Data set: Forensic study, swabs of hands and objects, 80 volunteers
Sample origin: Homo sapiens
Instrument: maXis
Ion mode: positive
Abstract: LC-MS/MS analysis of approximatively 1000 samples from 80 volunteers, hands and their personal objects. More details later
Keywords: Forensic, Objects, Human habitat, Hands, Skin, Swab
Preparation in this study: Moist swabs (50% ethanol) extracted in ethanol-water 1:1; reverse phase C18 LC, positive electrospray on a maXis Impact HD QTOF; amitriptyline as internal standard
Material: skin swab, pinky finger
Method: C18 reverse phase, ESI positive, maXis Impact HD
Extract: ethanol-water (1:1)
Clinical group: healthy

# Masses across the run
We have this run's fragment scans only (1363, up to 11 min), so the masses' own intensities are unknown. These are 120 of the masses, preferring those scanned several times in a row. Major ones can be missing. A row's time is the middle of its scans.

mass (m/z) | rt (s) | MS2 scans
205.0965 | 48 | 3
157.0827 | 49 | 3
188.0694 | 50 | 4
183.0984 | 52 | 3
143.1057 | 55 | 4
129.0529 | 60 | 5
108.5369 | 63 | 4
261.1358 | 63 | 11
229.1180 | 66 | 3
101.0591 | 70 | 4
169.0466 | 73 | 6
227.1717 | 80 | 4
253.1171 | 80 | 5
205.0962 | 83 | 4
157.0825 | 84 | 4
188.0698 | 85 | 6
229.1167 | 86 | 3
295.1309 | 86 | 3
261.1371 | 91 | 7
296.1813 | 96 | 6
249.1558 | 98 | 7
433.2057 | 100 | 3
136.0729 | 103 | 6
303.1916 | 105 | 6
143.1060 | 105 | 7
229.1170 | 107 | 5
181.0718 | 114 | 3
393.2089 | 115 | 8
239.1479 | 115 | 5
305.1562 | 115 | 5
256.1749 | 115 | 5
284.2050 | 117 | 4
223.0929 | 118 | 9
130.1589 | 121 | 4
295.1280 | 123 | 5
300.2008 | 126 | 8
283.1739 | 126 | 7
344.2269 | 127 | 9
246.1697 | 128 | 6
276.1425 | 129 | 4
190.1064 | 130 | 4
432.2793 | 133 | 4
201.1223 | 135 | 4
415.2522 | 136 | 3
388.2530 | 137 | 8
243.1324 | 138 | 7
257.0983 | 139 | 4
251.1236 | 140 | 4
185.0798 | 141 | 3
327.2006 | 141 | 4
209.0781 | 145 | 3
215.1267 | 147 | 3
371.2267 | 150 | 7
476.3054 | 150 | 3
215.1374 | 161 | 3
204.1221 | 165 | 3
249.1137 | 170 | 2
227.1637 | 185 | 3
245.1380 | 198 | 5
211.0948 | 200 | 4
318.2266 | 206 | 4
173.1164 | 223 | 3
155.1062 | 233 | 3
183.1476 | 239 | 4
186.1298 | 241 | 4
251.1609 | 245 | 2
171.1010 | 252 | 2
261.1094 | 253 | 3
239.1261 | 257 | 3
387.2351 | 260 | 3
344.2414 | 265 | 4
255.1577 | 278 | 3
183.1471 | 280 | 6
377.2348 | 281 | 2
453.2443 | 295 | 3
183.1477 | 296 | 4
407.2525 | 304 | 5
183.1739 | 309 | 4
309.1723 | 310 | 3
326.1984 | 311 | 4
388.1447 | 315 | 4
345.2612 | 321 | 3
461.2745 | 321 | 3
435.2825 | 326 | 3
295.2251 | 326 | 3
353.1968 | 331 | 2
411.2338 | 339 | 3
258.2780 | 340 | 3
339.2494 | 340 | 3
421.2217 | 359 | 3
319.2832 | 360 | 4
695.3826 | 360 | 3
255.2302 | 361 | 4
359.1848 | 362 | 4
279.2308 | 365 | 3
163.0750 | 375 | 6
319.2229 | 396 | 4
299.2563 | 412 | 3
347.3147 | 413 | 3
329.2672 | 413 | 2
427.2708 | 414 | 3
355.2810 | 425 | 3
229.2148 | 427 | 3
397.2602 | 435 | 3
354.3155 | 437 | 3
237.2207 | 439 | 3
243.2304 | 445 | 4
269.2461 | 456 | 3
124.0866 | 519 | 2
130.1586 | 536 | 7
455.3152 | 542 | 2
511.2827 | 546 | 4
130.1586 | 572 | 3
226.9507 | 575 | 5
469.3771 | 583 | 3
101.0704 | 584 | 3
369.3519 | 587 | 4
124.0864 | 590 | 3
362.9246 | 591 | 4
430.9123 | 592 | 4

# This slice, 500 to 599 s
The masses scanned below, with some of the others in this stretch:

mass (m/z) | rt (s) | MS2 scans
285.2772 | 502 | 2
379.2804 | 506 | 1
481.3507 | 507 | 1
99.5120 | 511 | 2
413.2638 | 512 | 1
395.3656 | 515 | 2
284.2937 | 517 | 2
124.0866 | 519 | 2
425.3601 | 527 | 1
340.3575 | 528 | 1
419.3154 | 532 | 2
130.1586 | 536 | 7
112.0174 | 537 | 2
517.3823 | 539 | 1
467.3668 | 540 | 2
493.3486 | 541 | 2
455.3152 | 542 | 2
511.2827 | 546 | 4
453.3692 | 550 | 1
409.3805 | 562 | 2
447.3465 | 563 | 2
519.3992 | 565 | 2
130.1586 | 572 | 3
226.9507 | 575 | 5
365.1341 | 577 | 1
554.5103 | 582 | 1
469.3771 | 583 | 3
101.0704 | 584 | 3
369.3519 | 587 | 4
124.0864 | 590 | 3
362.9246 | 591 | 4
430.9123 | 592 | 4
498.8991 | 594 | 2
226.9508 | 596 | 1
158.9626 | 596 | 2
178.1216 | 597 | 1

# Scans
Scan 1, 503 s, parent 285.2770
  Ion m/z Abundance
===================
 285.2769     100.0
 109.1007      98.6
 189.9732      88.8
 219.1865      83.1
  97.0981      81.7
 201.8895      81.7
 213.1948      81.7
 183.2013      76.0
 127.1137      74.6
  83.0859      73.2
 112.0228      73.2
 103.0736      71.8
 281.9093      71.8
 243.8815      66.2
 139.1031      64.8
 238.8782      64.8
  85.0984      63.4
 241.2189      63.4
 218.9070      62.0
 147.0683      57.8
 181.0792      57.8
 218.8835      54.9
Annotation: Tentative composition C18H37O2+. Much of the strong signal is not assigned to this ion.

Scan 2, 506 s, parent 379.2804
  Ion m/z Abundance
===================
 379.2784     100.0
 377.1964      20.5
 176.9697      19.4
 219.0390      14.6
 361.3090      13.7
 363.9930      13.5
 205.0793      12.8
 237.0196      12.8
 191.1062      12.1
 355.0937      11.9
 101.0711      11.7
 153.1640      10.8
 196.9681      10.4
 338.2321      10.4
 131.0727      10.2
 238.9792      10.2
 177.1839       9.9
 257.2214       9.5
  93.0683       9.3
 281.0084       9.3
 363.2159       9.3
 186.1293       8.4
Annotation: Fragments with one fitting formula: 153.1640 C11H21+, 101.0711 C4H9N2O+.

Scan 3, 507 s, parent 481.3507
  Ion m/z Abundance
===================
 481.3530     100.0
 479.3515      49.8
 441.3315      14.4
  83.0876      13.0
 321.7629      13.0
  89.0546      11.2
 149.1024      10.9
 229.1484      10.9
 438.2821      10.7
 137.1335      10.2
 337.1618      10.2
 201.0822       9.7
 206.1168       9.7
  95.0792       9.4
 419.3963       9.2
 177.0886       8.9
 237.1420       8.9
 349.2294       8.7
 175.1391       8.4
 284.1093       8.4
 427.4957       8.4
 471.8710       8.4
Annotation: Not annotated.

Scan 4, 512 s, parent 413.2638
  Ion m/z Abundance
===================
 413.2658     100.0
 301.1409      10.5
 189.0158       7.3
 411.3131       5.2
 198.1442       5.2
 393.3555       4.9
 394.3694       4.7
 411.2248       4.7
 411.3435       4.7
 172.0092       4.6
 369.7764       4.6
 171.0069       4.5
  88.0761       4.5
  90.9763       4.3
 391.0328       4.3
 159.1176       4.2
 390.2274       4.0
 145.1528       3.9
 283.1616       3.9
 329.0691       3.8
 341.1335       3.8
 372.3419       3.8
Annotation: Tentative composition C24H38NaO4+.

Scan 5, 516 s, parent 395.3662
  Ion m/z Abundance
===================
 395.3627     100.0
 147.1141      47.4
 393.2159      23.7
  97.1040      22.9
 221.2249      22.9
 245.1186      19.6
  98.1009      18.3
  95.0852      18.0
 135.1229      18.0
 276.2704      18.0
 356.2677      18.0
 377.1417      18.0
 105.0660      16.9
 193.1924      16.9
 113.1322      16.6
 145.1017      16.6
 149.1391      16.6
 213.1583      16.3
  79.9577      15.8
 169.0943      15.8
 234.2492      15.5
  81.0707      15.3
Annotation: Tentative composition C29H47+. A better scan would help confirm this. Much of the strong signal is not assigned to this ion.

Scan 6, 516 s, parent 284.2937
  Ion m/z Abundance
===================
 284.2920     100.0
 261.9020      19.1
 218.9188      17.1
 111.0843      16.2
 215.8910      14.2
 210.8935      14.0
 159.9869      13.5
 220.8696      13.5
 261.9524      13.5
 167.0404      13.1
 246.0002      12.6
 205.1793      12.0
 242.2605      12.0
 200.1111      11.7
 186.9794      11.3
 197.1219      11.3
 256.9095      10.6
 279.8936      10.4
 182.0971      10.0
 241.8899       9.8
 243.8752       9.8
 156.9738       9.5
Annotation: Tentative composition C18H38NO+. Much of the strong signal is not assigned to this ion.

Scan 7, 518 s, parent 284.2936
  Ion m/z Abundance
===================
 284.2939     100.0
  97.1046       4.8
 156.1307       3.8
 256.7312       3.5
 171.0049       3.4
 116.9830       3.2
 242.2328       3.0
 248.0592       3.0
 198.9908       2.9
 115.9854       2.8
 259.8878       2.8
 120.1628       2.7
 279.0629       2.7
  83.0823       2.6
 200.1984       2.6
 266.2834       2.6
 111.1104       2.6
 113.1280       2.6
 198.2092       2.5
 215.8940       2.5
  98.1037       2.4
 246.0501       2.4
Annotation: Tentative composition C18H38NO+.

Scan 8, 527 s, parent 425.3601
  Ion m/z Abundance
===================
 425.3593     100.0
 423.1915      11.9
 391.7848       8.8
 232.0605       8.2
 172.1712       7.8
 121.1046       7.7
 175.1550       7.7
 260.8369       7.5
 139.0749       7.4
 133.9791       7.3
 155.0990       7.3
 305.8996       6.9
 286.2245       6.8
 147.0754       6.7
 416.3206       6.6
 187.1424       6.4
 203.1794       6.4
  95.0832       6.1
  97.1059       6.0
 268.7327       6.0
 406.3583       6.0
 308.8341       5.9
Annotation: Tentative composition C24H50NaO4+. Another ion of the same compound would help confirm this.

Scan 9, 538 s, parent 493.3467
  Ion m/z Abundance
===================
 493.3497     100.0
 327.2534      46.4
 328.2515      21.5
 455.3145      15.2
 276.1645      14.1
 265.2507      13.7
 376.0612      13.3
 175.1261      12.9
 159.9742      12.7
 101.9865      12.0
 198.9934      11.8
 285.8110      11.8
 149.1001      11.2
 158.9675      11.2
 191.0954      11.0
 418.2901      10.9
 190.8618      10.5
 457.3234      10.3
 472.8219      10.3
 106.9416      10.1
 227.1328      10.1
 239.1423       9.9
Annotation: Tentative composition C27H50NaO6+. A better scan would help confirm this.

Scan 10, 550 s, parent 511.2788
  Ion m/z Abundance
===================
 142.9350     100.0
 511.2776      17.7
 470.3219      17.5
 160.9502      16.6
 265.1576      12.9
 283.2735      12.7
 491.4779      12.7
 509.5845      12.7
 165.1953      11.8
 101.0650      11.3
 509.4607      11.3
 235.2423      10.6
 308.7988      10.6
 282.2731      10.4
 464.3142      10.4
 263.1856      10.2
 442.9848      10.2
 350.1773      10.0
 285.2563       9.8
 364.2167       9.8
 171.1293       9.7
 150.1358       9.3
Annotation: Tentative composition C29H39N2O6+. Much of the strong signal is not assigned to this ion.

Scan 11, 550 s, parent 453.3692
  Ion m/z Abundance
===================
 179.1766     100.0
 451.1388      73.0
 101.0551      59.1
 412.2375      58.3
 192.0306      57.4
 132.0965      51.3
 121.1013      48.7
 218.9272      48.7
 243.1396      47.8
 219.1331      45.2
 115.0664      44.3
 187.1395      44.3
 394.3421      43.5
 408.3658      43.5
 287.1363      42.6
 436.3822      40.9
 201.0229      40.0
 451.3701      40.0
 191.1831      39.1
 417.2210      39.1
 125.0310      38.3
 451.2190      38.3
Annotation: Tentative composition C31H49O2+. A better scan would help confirm this. Much of the strong signal is not assigned to this ion.

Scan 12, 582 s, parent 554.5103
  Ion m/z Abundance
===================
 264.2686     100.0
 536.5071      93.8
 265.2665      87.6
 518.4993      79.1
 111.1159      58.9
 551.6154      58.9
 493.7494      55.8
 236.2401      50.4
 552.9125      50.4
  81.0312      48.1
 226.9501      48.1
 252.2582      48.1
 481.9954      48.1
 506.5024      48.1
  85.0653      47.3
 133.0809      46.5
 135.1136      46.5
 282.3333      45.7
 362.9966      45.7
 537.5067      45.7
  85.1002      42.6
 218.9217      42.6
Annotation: Tentative composition C34H68NO4+. Much of the strong signal is not assigned to this ion.

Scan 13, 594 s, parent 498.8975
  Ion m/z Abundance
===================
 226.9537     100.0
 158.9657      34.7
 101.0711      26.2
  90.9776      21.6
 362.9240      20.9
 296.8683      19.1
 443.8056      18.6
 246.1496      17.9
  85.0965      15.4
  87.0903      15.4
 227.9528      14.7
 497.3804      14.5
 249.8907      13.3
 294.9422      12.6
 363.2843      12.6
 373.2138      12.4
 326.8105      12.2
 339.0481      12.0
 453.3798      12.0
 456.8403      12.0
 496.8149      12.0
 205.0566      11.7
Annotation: Fragments with one fitting formula: 101.0711 C4H9N2O+, 87.0903 C4H11N2+.

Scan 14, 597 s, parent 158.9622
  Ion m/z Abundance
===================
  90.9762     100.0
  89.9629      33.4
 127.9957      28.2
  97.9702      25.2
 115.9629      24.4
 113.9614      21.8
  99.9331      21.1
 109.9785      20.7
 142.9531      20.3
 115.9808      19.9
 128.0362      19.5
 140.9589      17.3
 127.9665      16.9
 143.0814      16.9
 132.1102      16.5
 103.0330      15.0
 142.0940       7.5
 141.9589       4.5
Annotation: Likely salt cluster ion. A better scan would help confirm this. Confidence 0.89.

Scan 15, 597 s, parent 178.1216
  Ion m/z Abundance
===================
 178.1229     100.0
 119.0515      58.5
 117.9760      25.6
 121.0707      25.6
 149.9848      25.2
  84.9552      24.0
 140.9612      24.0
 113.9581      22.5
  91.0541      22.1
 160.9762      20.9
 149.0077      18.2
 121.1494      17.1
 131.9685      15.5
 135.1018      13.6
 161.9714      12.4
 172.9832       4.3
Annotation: Tentative composition C11H16NO+. A better scan would help confirm this. Much of the strong signal is not assigned to this ion.

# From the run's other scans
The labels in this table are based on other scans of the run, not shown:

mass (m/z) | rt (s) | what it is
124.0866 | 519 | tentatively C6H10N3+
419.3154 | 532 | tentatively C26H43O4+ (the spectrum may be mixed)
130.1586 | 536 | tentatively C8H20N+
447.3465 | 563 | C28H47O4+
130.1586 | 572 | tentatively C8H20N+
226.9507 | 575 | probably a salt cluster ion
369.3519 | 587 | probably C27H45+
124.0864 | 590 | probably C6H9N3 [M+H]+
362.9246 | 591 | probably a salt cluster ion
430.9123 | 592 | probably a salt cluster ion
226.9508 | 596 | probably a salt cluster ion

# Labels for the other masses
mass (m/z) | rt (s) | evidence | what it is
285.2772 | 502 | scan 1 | tentatively C18H37O2+ (the spectrum may be mixed)
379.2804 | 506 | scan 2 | unknown
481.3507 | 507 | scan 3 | unknown
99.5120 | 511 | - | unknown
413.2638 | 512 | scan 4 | tentatively C24H38NaO4+
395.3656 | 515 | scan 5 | tentatively C29H47+ (the spectrum may be mixed)
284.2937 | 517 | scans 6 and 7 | tentatively C18H38NO+ (the spectrum may be mixed)
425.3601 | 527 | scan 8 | tentatively C24H50NaO4+
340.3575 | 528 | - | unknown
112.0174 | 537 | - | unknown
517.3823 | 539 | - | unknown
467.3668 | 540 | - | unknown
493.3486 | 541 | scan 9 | tentatively C27H50NaO6+
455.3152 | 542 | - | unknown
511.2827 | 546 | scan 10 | tentatively C29H39N2O6+ (the spectrum may be mixed)
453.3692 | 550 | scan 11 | tentatively C31H49O2+ (the spectrum may be mixed)
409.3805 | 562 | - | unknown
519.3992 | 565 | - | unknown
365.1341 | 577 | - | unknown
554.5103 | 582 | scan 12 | tentatively C34H68NO4+ (the spectrum may be mixed)
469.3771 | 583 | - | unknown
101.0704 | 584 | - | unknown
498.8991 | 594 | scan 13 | unknown
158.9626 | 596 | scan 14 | probably a salt cluster ion
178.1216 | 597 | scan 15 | tentatively C11H16NO+ (the spectrum may be mixed)